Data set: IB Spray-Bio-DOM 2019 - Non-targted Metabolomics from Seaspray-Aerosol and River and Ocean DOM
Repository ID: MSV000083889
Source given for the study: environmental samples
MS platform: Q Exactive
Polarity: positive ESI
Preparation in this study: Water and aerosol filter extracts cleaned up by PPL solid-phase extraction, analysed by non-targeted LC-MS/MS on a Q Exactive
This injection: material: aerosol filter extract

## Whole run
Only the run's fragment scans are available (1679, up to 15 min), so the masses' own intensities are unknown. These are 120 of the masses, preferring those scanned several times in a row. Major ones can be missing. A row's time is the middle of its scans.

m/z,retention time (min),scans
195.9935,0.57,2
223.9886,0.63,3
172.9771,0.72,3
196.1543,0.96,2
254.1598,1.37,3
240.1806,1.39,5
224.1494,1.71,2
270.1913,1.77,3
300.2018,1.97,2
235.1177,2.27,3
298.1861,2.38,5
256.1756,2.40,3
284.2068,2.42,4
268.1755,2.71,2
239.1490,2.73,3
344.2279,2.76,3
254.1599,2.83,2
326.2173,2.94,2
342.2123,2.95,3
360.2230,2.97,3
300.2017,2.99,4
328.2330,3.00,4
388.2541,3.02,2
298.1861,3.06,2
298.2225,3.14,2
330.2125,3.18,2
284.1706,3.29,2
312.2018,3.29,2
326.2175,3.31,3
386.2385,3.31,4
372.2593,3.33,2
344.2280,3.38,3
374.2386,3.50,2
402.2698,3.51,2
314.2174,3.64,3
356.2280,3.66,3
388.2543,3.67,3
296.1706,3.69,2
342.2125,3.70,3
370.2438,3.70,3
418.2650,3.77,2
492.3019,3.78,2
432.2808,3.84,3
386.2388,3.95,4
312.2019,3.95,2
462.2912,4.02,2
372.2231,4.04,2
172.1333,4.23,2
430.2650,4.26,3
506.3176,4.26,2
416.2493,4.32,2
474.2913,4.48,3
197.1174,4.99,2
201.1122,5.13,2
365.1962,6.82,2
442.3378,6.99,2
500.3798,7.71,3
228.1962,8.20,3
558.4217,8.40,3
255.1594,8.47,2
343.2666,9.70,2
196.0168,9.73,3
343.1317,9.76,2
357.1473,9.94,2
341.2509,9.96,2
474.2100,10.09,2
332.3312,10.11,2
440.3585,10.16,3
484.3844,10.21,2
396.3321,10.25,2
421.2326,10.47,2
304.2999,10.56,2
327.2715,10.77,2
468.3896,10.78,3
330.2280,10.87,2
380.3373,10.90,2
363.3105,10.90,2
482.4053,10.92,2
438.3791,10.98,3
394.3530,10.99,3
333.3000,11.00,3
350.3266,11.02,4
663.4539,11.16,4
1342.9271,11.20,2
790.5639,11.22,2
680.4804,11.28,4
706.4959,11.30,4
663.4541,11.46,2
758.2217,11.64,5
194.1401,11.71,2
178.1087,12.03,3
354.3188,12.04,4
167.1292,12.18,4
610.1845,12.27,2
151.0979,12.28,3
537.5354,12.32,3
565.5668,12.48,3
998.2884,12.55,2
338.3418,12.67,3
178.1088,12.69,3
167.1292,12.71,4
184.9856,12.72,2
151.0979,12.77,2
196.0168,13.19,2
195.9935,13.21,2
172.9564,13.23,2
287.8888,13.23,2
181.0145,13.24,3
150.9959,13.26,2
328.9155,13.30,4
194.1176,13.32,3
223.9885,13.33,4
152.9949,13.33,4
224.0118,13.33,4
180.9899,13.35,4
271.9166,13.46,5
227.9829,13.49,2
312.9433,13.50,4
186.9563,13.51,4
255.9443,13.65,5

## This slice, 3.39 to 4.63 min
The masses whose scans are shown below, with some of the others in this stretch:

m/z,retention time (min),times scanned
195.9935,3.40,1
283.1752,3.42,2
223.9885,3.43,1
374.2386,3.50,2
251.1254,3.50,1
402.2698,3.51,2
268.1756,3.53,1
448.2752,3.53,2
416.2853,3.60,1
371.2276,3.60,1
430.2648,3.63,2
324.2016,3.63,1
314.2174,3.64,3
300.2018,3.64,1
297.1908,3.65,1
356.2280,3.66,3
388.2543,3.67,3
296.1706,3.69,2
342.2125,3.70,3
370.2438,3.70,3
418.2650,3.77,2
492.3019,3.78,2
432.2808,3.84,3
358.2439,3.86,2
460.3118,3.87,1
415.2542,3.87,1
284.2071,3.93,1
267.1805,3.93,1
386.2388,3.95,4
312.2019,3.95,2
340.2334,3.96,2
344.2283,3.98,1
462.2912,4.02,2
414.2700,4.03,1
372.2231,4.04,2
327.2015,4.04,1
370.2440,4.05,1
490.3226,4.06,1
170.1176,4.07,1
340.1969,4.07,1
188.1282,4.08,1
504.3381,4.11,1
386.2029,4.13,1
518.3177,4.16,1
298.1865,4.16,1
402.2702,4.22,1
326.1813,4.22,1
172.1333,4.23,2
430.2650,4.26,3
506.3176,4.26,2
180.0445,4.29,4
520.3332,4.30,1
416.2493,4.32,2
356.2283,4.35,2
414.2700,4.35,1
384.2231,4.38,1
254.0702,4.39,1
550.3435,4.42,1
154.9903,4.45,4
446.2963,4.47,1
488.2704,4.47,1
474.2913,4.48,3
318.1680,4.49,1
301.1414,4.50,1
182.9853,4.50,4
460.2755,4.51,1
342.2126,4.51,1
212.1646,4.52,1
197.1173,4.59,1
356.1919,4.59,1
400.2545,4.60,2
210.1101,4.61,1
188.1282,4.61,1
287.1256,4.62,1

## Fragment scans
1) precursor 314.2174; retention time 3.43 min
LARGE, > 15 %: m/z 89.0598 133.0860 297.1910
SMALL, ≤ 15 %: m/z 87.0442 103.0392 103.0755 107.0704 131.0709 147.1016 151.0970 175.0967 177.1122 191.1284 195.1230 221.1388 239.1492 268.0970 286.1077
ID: Ion C13H32NO7+, likely [M+NH4]+ of C13H28O7; structure open.
Assigned peaks:
297.1910 C13H29O7+ loss of NH3
239.1492 C10H23O6+ loss of C3H9NO
195.1230 C8H19O5+
147.1016 C7H15O3+
133.0860 C6H13O3+
103.0755 C5H11O2+
89.0598 C4H9O2+
87.0442 C4H7O2+

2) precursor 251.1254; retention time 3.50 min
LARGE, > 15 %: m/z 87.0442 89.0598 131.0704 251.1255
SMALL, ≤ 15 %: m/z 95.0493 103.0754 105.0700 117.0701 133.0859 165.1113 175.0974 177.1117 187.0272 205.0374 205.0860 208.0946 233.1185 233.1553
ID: Tentative composition C12H20NaO4+. This spectrum alone may not be enough to confirm it.
Assigned peaks:
251.1255 C12H20NaO4+ (precursor)
177.1117 C8H17O4+ loss of C4H3Na
175.0974 C8H15O4+ loss of C4H5Na
133.0859 C6H13O3+
131.0704 C6H11O3+
117.0701 C9H9+
105.0700 C8H9+
103.0754 C5H11O2+
95.0493 C6H7O+
89.0598 C4H9O2+
87.0442 C4H7O2+

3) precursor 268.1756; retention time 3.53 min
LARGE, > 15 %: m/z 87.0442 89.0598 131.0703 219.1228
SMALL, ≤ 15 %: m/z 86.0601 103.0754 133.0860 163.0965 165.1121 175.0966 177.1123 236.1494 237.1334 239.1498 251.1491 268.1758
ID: Ion C11H26NO6+, likely [M+NH4]+ of C11H22O6; structure open.
Ranked candidates for C11H22O6 [M+NH4]+:
methyl 3-[2-[2-(2-methoxyethoxy)ethoxy]ethoxy]propanoate, COCCOCCOCCOCCC(=O)OC: 12%
not listed: 88%
Assigned peaks:
268.1758 C11H26NO6+ (precursor)
251.1491 C11H23O6+ loss of NH3
237.1334 C10H21O6+ loss of CH5N
236.1494 C10H22NO5+ loss of CH4O
219.1228 C10H19O5+
177.1123 C8H17O4+ loss of C3H9NO2
175.0966 C8H15O4+
133.0860 C6H13O3+
131.0703 C6H11O3+
103.0754 C5H11O2+
89.0598 C4H9O2+
87.0442 C4H7O2+

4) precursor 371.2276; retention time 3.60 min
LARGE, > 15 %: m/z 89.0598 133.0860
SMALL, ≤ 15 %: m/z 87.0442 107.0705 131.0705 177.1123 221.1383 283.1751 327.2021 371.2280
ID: Composition C16H35O9+; not identified further.
Assigned peaks:
371.2280 C16H35O9+ (precursor)
177.1123 C8H17O4+
133.0860 C6H13O3+
89.0598 C4H9O2+

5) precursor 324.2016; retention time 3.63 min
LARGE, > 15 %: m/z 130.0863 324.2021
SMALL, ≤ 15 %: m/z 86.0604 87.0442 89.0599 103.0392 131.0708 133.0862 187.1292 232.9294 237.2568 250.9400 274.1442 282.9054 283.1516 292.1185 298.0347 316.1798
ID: Composition C14H30NO7+; not identified further. Another ion of the same compound would help confirm this.
Assigned peaks:
324.2021 C14H30NO7+ (precursor)
133.0862 C6H13O3+
131.0708 C6H11O3+
130.0863 C6H12NO2+
103.0392 C4H7O3+
89.0599 C4H9O2+
87.0442 C4H7O2+
86.0604 C4H8NO+

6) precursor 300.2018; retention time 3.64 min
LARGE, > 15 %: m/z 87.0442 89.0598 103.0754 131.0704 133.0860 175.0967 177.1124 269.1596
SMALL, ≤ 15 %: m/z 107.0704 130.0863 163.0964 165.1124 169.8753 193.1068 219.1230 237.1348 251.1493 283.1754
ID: Ion C12H30NO7+, likely [M+NH4]+ of C12H26O7; structure open. Class: Organooxygen compounds.
Ranked candidates for C12H26O7 [M+NH4]+:
COC(COCCOCCOCCOCCO)OC: 27%
not listed: 73%
Assigned peaks:
283.1754 C12H27O7+ loss of NH3
269.1596 C11H25O7+ loss of CH5N
251.1493 C11H23O6+
165.1124 C7H17O4+
163.0964 C7H15O4+
133.0860 C6H13O3+
131.0704 C6H11O3+
107.0704 C4H11O3+
103.0754 C5H11O2+
89.0598 C4H9O2+
87.0442 C4H7O2+

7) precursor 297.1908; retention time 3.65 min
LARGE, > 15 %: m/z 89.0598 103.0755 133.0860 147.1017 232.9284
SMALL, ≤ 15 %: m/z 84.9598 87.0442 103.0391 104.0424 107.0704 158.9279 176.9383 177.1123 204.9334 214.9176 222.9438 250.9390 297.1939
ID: This mass peaks at the same time as that of scan 1, and together they fit one molecule, C13H28O7, as [M+NH4]+ there and [M+H]+ here. That would make the ion C13H29O7+.
Ranked candidates for C13H28O7 [M+H]+:
hexaethylene glycol monomethyl ether, COCCOCCOCCOCCOCCOCCO: 46%
not listed: 54%
Assigned peaks:
297.1939 C13H29O7+ (precursor)
177.1123 C8H17O4+
147.1017 C7H15O3+
133.0860 C6H13O3+
103.0755 C5H11O2+
89.0598 C4H9O2+

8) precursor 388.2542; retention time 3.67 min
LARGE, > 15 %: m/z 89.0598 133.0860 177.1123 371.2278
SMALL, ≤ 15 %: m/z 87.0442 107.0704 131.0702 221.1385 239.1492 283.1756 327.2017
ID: Tentatively Octaethylene glycol, OCCOCCOCCOCCOCCOCCOCCOCCO (C16H34O9, [M+NH4]+). Class: Organooxygen compounds.
Ranked candidates for C16H34O9 [M+NH4]+:
Octaethylene glycol, OCCOCCOCCOCCOCCOCCOCCOCCO: 60%
not listed: 40%
Assigned peaks:
371.2278 C16H35O9+ loss of NH3
177.1123 C8H17O4+
133.0860 C6H13O3+
89.0598 C4H9O2+
87.0442 C4H7O2+

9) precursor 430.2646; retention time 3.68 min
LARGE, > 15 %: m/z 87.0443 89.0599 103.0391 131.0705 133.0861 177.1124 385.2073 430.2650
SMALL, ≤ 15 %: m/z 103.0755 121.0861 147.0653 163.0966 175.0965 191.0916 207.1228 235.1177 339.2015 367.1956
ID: Ion C18H40NO10+, likely [M+NH4]+ of C18H36O10; structure open.
Ranked candidates for C18H36O10 [M+NH4]+:
CCOC(=O)COCCOCCOCCOCCOCCOCCOCCO: 35%
COC(=O)CCOCCOCCOCCOCCOCCOCCOCCO: 13%
not listed: 52%
Assigned peaks:
430.2650 C18H40NO10+ (precursor)
385.2073 C16H33O10+ loss of C2H7N
367.1956 C16H31O9+
339.2015 C15H31O8+ loss of C3H9NO2
235.1177 C10H19O6+
207.1228 C9H19O5+
191.0916 C8H15O5+
177.1124 C8H17O4+
175.0965 C8H15O4+
163.0966 C7H15O4+
147.0653 C6H11O4+
133.0861 C6H13O3+
131.0705 C6H11O3+
121.0861 C5H13O3+
103.0755 C5H11O2+
103.0391 C4H7O3+
89.0599 C4H9O2+
87.0443 C4H7O2+

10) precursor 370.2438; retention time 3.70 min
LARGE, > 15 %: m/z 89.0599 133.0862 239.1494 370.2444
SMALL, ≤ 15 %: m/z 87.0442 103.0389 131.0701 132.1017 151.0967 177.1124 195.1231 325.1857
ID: Composition C16H36NO8+; not identified further. Another ion of the same compound would help confirm this.
Assigned peaks:
370.2444 C16H36NO8+ (precursor)
239.1494 C10H23O6+
177.1124 C8H17O4+
133.0862 C6H13O3+
89.0599 C4H9O2+

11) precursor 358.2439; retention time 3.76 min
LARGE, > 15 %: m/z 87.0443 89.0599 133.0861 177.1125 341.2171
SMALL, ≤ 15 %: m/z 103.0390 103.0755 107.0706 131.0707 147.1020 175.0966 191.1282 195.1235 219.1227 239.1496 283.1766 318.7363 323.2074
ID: Ion C15H36NO8+, likely [M+NH4]+ of C15H32O8; structure open. Class: Organooxygen compounds.
Assigned peaks:
341.2171 C15H33O8+ loss of NH3
177.1125 C8H17O4+
147.1020 C7H15O3+
133.0861 C6H13O3+
103.0755 C5H11O2+
89.0599 C4H9O2+
87.0443 C4H7O2+

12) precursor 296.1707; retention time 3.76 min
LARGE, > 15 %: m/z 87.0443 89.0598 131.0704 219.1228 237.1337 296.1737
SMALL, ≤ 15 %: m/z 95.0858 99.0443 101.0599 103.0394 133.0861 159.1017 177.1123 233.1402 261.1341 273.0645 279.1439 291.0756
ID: Ion C12H26NO7+, likely [M+NH4]+ of C12H22O7; structure open.
Ranked candidates for C12H22O7 [M+NH4]+:
O=CCOCCOCCOCCOCCOCC=O: 25%
2-[2-[2-(2-acetyloxyethoxy)ethoxy]ethoxy]ethyl acetate, CC(=O)OCCOCCOCCOCCOC(C)=O: 6%
not listed: 69%
Assigned peaks:
296.1737 C12H26NO7+ (precursor)
261.1341 C12H21O6+ loss of H2O + NH3
237.1337 C10H21O6+ loss of C2H5NO
219.1228 C10H19O5+ loss of C2H7NO2
177.1123 C8H17O4+
133.0861 C6H13O3+
131.0704 C6H11O3+
101.0599 C5H9O2+
89.0598 C4H9O2+
87.0443 C4H7O2+

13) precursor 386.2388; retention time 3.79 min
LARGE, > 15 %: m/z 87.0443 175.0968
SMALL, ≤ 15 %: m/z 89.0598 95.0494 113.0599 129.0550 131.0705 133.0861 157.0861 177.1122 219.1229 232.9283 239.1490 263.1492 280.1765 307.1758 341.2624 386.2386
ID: Ion C16H36NO9+, likely [M+NH4]+ of C16H32O9; structure open.
Ranked candidates for C16H32O9 [M+NH4]+:
CC(=O)OCCOCCOCCOCCOCCOCCOCCO (in silico): 7%
COC(=O)CCOCCOCCOCCOCCOCCOCCO: 3%
not listed: 90%
Assigned peaks:
386.2386 C16H36NO9+ (precursor)
175.0968 C8H15O4+
133.0861 C6H13O3+
131.0705 C6H11O3+
89.0598 C4H9O2+
87.0443 C4H7O2+

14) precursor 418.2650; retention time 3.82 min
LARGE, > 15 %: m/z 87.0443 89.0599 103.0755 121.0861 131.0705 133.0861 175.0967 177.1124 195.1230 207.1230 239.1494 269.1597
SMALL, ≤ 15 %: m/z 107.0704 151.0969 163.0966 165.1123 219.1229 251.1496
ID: Ion C17H40NO10+, likely [M+NH4]+ of C17H36O10; structure open.
Assigned peaks:
269.1597 C11H25O7+
239.1494 C10H23O6+
207.1230 C9H19O5+
195.1230 C8H19O5+
177.1124 C8H17O4+
175.0967 C8H15O4+
165.1123 C7H17O4+
163.0966 C7H15O4+
133.0861 C6H13O3+
131.0705 C6H11O3+
121.0861 C5H13O3+
103.0755 C5H11O2+
89.0599 C4H9O2+
87.0443 C4H7O2+

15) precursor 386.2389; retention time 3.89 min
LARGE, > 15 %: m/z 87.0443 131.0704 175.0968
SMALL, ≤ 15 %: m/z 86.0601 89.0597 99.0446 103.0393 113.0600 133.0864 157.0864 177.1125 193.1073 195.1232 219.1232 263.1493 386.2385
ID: Ion C16H36NO9+, likely [M+NH4]+ of C16H32O9; structure open.
Ranked candidates for C16H32O9 [M+NH4]+:
CC(=O)OCCOCCOCCOCCOCCOCCOCCO (in silico): 7%
COC(=O)CCOCCOCCOCCOCCOCCOCCO: 3%
not listed: 90%
Assigned peaks:
386.2385 C16H36NO9+ (precursor)
175.0968 C8H15O4+
131.0704 C6H11O3+
89.0597 C4H9O2+
87.0443 C4H7O2+

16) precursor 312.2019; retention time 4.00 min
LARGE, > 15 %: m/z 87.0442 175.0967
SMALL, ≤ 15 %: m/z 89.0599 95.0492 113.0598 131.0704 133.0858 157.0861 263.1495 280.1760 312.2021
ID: Ion C13H30NO7+, likely [M+NH4]+ of C13H26O7; structure open. Class: Organooxygen compounds.
Ranked candidates for C13H26O7 [M+NH4]+:
COCCOCCOCCOCCOCCOC(C)=O: 18%
2-methoxy-1,4,7,10,13,16-hexaoxacyclooctadecane, COC1COCCOCCOCCOCCOCCO1: 7%
COCCOCCOCCOCCOCCOCC=O: 3%
not listed: 72%
Assigned peaks:
312.2021 C13H30NO7+ (precursor)
280.1760 C12H26NO6+ loss of CH4O
263.1495 C12H23O6+
131.0704 C6H11O3+
89.0599 C4H9O2+
87.0442 C4H7O2+

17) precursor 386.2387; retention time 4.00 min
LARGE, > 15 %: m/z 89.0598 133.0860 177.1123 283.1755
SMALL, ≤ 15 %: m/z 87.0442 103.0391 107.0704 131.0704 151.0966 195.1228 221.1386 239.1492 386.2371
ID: Ion C16H36NO9+, likely [M+NH4]+ of C16H32O9; structure open.
Ranked candidates for C16H32O9 [M+NH4]+:
COC(=O)CCOCCOCCOCCOCCOCCOCCO: 14%
not listed: 86%
Assigned peaks:
386.2371 C16H36NO9+ (precursor)
283.1755 C12H27O7+
239.1492 C10H23O6+
195.1228 C8H19O5+
177.1123 C8H17O4+
133.0860 C6H13O3+
89.0598 C4H9O2+
87.0442 C4H7O2+

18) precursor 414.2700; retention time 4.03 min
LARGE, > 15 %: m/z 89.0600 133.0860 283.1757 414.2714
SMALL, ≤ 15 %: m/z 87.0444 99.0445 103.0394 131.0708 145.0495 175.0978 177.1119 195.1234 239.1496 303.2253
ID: Ion C18H40NO9+, likely [M+NH4]+ of C18H36O9; structure open.
Assigned peaks:
414.2714 C18H40NO9+ (precursor)
283.1757 C12H27O7+
239.1496 C10H23O6+
177.1119 C8H17O4+
145.0495 C6H9O4+
133.0860 C6H13O3+
103.0394 C4H7O3+
89.0600 C4H9O2+
87.0444 C4H7O2+

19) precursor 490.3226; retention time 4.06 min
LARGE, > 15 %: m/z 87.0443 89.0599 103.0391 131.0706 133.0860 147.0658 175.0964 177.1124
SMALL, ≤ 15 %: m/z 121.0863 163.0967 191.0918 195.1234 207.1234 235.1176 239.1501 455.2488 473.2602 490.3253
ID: Tentatively COCCOCCOCCOCCOCCOCCOCCOCCOCCOCCO (C21H44O11, [M+NH4]+). Class: Organooxygen compounds.
Ranked candidates for C21H44O11 [M+NH4]+:
COCCOCCOCCOCCOCCOCCOCCOCCOCCOCCO: 52%
not listed: 48%
Assigned peaks:
490.3253 C21H48NO11+ (precursor)
239.1501 C10H23O6+
235.1176 C10H19O6+
207.1234 C9H19O5+
195.1234 C8H19O5+
191.0918 C8H15O5+
177.1124 C8H17O4+
175.0964 C8H15O4+
163.0967 C7H15O4+
147.0658 C6H11O4+
133.0860 C6H13O3+
131.0706 C6H11O3+
121.0863 C5H13O3+
103.0391 C4H7O3+
89.0599 C4H9O2+
87.0443 C4H7O2+

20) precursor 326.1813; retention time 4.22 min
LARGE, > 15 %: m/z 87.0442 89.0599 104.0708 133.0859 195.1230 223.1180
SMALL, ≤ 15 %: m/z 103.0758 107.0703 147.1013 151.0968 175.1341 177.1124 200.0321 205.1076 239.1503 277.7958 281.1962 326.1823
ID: Ion C13H28NO8+, likely [M+NH4]+ of C13H24O8; structure open. A better scan would help confirm this.
Assigned peaks:
326.1823 C13H28NO8+ (precursor)
223.1180 C9H19O6+
205.1076 C9H17O5+
195.1230 C8H19O5+
177.1124 C8H17O4+
151.0968 C6H15O4+
133.0859 C6H13O3+
107.0703 C4H11O3+
89.0599 C4H9O2+
87.0442 C4H7O2+

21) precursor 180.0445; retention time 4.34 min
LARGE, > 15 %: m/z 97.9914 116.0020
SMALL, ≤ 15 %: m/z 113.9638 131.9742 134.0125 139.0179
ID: Probably not a sample metabolite as such: calcium adduct ion, CaC6H10N3O+.

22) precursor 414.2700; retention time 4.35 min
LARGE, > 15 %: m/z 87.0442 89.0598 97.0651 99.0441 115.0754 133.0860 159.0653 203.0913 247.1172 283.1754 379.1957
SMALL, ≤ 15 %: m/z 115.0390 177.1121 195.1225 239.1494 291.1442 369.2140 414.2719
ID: Tentative composition C18H40NO9+.
Assigned peaks:
414.2719 C18H40NO9+ (precursor)
283.1754 C12H27O7+
239.1494 C10H23O6+
203.0913 C9H15O5+
195.1225 C8H19O5+
177.1121 C8H17O4+
159.0653 C7H11O4+
133.0860 C6H13O3+
115.0754 C6H11O2+
115.0390 C5H7O3+
99.0441 C5H7O2+
97.0651 C6H9O+
89.0598 C4H9O2+
87.0442 C4H7O2+

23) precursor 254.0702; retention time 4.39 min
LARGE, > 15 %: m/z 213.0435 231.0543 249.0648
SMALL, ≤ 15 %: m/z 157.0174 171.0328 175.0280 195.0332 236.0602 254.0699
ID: Likely metal adduct ion.

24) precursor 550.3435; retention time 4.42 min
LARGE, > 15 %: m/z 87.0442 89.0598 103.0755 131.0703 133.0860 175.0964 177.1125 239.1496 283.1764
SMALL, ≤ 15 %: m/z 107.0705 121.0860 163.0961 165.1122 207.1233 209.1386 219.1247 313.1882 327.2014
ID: Ion C23H52NO13+, likely [M+NH4]+ of C23H48O13; structure open.
Assigned peaks:
327.2014 C14H31O8+
239.1496 C10H23O6+
209.1386 C9H21O5+
207.1233 C9H19O5+
177.1125 C8H17O4+
175.0964 C8H15O4+
133.0860 C6H13O3+
131.0703 C6H11O3+
121.0860 C5H13O3+
103.0755 C5H11O2+
89.0598 C4H9O2+
87.0442 C4H7O2+

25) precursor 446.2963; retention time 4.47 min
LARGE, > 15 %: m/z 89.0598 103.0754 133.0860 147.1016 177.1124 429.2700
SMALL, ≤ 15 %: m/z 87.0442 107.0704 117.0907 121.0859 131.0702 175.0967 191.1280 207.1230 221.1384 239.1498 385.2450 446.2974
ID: Likely nonaethylene glycol monomethyl ether, COCCOCCOCCOCCOCCOCCOCCOCCOCCO (C19H40O10, [M+NH4]+). Class: Organooxygen compounds.
Ranked candidates for C19H40O10 [M+NH4]+:
nonaethylene glycol monomethyl ether, COCCOCCOCCOCCOCCOCCOCCOCCOCCO: 73%
not listed: 27%
Assigned peaks:
446.2974 C19H44NO10+ (precursor)
429.2700 C19H41O10+ loss of NH3
177.1124 C8H17O4+
147.1016 C7H15O3+ from *CCOCCOCCOC
133.0860 C6H13O3+
131.0702 C6H11O3+
103.0754 C5H11O2+ from *CCOCCOC
89.0598 C4H9O2+
87.0442 C4H7O2+

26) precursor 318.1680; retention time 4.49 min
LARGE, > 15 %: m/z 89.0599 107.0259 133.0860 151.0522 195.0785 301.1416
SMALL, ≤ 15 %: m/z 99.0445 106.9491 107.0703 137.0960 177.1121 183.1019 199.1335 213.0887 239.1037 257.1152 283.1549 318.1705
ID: Tentatively OCCOCCOCCOCCOCCOCCCl (C12H25ClO6, [M+NH4]+).
Ranked candidates for C12H25ClO6 [M+NH4]+:
OCCOCCOCCOCCOCCOCCCl: 54%
not listed: 46%
Assigned peaks:
318.1705 C12H29ClNO6+ (precursor)
301.1416 C12H26ClO6+ loss of NH3
151.0522 C6H12ClO2+
133.0860 C6H13O3+
107.0259 C4H8ClO+
89.0599 C4H9O2+

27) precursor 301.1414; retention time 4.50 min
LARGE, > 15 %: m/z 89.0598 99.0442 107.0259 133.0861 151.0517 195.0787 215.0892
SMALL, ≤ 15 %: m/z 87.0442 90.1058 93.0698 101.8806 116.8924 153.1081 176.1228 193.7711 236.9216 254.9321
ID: Appears at about the same time as scan 26, and together they fit one molecule, C12H25ClO6, as [M+NH4]+ there and [M+H]+ here. That would make the ion C12H26ClO6+.
Ranked candidates for C12H25ClO6 [M+H]+:
OCCOCCOCCOCCOCCOCCCl: 48%
not listed: 52%
Assigned peaks:
195.0787 C8H16ClO3+
151.0517 C6H12ClO2+
133.0861 C6H13O3+
107.0259 C4H8ClO+
99.0442 C5H7O2+
93.0698 C7H9+
89.0598 C4H9O2+
87.0442 C4H7O2+

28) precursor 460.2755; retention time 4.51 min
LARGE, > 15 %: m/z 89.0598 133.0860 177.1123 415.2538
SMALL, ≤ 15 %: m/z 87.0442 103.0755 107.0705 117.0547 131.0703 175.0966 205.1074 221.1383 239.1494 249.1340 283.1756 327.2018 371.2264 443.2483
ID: Ion C19H42NO11+, likely [M+NH4]+ of C19H38O11; structure open.
Ranked candidates for C19H38O11 [M+NH4]+:
O=C(O)CCOCCOCCOCCOCCOCCOCCOCCOCCO: 48%
COC(=O)COCCOCCOCCOCCOCCOCCOCCOCCO: 13%
not listed: 39%
Assigned peaks:
443.2483 C19H39O11+ loss of NH3
415.2538 C18H39O10+ loss of CH3NO
205.1074 C9H17O5+
177.1123 C8H17O4+
133.0860 C6H13O3+
131.0703 C6H11O3+
89.0598 C4H9O2+
87.0442 C4H7O2+

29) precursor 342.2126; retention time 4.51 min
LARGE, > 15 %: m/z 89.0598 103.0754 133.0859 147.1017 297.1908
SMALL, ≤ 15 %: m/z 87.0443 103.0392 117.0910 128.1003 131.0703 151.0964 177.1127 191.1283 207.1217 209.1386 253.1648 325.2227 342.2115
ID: Tentatively COCCOCCOCCOCCOCCOCCOC=O or a related isomer (C14H28O8, [M+NH4]+).
Ranked candidates for C14H28O8 [M+NH4]+:
COCCOCCOCCOCCOCCOCCOC=O: 33%
not listed: 67%
Assigned peaks:
342.2115 C14H32NO8+ (precursor)
297.1908 C13H29O7+ loss of CH3NO
209.1386 C9H21O5+
177.1127 C8H17O4+
147.1017 C7H15O3+
133.0859 C6H13O3+
103.0754 C5H11O2+
89.0598 C4H9O2+
87.0443 C4H7O2+

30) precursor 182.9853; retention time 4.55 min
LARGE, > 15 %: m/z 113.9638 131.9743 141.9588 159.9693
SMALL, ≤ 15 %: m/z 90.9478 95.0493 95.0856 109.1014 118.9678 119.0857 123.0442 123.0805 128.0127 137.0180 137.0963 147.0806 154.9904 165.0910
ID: Likely inorganic or metal-containing ion. A better scan would help confirm this.

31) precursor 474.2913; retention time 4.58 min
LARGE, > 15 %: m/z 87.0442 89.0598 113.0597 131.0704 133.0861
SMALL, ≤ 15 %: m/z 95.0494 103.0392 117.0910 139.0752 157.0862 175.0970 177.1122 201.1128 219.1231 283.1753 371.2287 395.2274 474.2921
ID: Ion C20H44NO11+, likely [M+NH4]+ of C20H40O11; structure open.
Ranked candidates for C20H40O11 [M+NH4]+:
O=C(O)CCCOCCOCCOCCOCCOCCOCCOCCOCCO (in silico): 7%
COC(=O)CCOCCOCCOCCOCCOCCOCCOCCOCCO: 6%
not listed: 87%
Assigned peaks:
474.2921 C20H44NO11+ (precursor)
395.2274 C18H35O9+
371.2287 C16H35O9+
219.1231 C10H19O5+
201.1128 C10H17O4+
177.1122 C8H17O4+
175.0970 C8H15O4+
157.0862 C8H13O3+
133.0861 C6H13O3+
131.0704 C6H11O3+
113.0597 C6H9O2+
103.0392 C4H7O3+
95.0494 C6H7O+
89.0598 C4H9O2+
87.0442 C4H7O2+

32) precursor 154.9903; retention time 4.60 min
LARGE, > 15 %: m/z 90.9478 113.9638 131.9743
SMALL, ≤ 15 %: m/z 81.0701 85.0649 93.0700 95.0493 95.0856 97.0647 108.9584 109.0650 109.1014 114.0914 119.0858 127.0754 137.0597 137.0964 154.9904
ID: Probably not a sample metabolite as such: iron adduct ion, FeC4H7N2O+.

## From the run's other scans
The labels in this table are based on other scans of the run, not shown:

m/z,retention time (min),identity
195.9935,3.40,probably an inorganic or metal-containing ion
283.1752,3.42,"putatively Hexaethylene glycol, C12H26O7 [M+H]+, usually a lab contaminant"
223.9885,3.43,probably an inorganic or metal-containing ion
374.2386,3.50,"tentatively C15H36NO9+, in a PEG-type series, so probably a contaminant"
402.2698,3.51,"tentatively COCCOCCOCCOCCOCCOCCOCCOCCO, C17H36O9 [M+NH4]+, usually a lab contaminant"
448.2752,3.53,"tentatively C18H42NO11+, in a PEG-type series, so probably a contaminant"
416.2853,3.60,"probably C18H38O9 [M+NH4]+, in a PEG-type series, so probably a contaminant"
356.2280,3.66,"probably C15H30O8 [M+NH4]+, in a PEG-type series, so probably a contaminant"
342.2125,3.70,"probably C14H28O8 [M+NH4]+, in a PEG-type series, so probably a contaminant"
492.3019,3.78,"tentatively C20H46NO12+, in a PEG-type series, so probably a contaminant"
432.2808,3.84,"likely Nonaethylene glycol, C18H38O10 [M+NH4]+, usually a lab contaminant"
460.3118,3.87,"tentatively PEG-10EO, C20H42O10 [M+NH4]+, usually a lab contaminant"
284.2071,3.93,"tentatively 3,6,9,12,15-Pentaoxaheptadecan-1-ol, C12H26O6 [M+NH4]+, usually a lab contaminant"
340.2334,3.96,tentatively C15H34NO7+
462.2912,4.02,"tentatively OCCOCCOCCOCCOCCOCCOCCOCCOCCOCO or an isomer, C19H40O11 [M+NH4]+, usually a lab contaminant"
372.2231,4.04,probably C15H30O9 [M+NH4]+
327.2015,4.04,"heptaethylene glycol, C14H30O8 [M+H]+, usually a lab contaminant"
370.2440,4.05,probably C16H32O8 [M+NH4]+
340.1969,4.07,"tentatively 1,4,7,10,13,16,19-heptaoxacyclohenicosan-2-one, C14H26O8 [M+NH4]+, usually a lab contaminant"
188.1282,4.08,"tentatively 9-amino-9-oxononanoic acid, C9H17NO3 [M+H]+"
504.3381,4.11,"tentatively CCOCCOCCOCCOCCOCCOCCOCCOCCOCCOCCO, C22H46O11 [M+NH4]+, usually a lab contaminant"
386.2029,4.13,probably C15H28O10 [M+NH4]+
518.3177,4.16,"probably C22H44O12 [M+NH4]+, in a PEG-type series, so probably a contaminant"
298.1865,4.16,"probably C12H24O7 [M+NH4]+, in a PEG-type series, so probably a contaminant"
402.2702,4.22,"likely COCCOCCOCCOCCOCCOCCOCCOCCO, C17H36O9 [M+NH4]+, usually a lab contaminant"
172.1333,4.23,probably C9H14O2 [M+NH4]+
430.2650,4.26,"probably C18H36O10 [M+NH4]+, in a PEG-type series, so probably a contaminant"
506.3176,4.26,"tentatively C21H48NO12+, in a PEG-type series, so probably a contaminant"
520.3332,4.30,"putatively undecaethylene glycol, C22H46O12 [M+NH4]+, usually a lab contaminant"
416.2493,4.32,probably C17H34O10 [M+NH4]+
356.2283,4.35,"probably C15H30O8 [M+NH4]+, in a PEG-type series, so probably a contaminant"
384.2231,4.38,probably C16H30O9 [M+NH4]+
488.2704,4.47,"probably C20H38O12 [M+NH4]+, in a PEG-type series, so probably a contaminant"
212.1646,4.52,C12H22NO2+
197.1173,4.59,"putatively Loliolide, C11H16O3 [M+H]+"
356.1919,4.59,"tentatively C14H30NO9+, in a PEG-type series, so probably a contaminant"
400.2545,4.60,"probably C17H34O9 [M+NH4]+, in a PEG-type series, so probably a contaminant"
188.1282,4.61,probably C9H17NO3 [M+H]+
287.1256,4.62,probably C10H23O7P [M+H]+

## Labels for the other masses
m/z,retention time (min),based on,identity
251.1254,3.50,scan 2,tentatively C12H20NaO4+
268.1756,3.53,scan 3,"probably C11H22O6 [M+NH4]+, in a PEG-type series, so probably a contaminant"
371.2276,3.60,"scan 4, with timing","probably [M+H]+ of the molecule that gives 388.2543 (tentatively Octaethylene glycol), usually a lab contaminant"
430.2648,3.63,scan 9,"probably C18H36O10 [M+NH4]+, in a PEG-type series, so probably a contaminant"
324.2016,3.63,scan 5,probably C14H30NO7+
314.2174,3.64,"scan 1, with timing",probably [M+NH4]+ of the molecule that gives 297.1908 (C13H28O7)
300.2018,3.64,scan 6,"probably C12H26O7 [M+NH4]+, in a PEG-type series, so probably a contaminant"
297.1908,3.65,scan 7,probably C13H28O7 [M+H]+
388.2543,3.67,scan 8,"tentatively Octaethylene glycol, C16H34O9 [M+NH4]+, usually a lab contaminant"
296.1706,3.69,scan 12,probably C12H22O7 [M+NH4]+
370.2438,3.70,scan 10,probably C16H36NO8+
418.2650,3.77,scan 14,"probably C17H36O10 [M+NH4]+, in a PEG-type series, so probably a contaminant"
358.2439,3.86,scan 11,"probably C15H32O8 [M+NH4]+, in a PEG-type series, so probably a contaminant"
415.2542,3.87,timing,"probably [M+H]+ of the molecule that gives 432.2808 (likely Nonaethylene glycol), usually a lab contaminant"
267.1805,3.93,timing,"probably [M+H]+ of the molecule that gives 284.2071 (tentatively 3,6,9,12,15-Pentaoxaheptadecan-1-ol), usually a lab contaminant"
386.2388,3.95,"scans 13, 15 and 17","probably C16H32O9 [M+NH4]+, in a PEG-type series, so probably a contaminant"
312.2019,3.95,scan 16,"probably C13H26O7 [M+NH4]+, in a PEG-type series, so probably a contaminant"
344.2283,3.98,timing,"probably [M+NH4]+ of the molecule that gives 327.2015 (heptaethylene glycol), usually a lab contaminant"
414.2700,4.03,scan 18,probably C18H36O9 [M+NH4]+
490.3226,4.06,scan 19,"tentatively COCCOCCOCCOCCOCCOCCOCCOCCOCCOCCO, C21H44O11 [M+NH4]+, usually a lab contaminant"
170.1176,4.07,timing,probably [M+H-H2O]+ of the molecule that gives 188.1282 (tentatively 9-amino-9-oxononanoic acid)
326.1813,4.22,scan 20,probably C13H24O8 [M+NH4]+
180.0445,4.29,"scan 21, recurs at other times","probably a calcium adduct ion (perhaps background, or a peak's tail)"
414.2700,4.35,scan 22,tentatively C18H40NO9+
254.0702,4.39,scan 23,probably a metal adduct ion
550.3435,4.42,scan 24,"probably C23H48O13 [M+NH4]+, in a PEG-type series, so probably a contaminant"
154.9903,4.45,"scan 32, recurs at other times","probably an iron adduct ion (perhaps background, or a peak's tail)"
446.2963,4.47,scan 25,"likely nonaethylene glycol monomethyl ether, C19H40O10 [M+NH4]+, usually a lab contaminant"
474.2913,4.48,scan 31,"probably C20H40O11 [M+NH4]+, in a PEG-type series, so probably a contaminant"
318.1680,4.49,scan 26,"tentatively OCCOCCOCCOCCOCCOCCCl, C12H25ClO6 [M+NH4]+, usually a lab contaminant"
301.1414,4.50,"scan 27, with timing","probably [M+H]+ of the molecule that gives 318.1680 (tentatively OCCOCCOCCOCCOCCOCCCl), usually a lab contaminant"
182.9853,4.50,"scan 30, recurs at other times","probably an inorganic or metal-containing ion (perhaps background, or a peak's tail)"
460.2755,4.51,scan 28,probably C19H38O11 [M+NH4]+
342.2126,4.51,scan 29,"tentatively COCCOCCOCCOCCOCCOCCOC=O or an isomer, C14H28O8 [M+NH4]+, usually a lab contaminant"
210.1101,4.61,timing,probably [M+Na]+ of the molecule that gives 188.1282 (C9H17NO3)

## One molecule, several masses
- At 3.65 min, 2 masses probably come from one molecule, C13H28O7: 297.1908 [M+H]+ and 314.2174 [M+NH4]+.
- At 3.67 min, 2 masses probably come from one molecule, tentatively Octaethylene glycol (C16H34O9), usually a lab contaminant: 388.2543 [M+NH4]+ and 371.2276 [M+H]+.
- At 3.84 min, 2 masses probably come from one molecule, likely Nonaethylene glycol (C18H38O10), usually a lab contaminant: 432.2808 [M+NH4]+ and 415.2542 [M+H]+.
- At 3.93 min, 2 masses probably come from one molecule, tentatively 3,6,9,12,15-Pentaoxaheptadecan-1-ol (C12H26O6), usually a lab contaminant: 284.2071 [M+NH4]+ and 267.1805 [M+H]+.
- At 4.04 min, 2 masses probably come from one molecule, heptaethylene glycol (C14H30O8), usually a lab contaminant: 327.2015 [M+H]+ and 344.2283 [M+NH4]+.
- At 4.08 min, 2 masses probably come from one molecule, tentatively 9-amino-9-oxononanoic acid (C9H17NO3): 188.1282 [M+H]+ and 170.1176 [M+H-H2O]+.
- At 4.49 min, 2 masses probably come from one molecule, tentatively OCCOCCOCCOCCOCCOCCCl (C12H25ClO6), usually a lab contaminant: 318.1680 [M+NH4]+ and 301.1414 [M+H]+.
- At 4.61 min, 2 masses probably come from one molecule, C9H17NO3: 188.1282 [M+H]+ and 210.1101 [M+Na]+.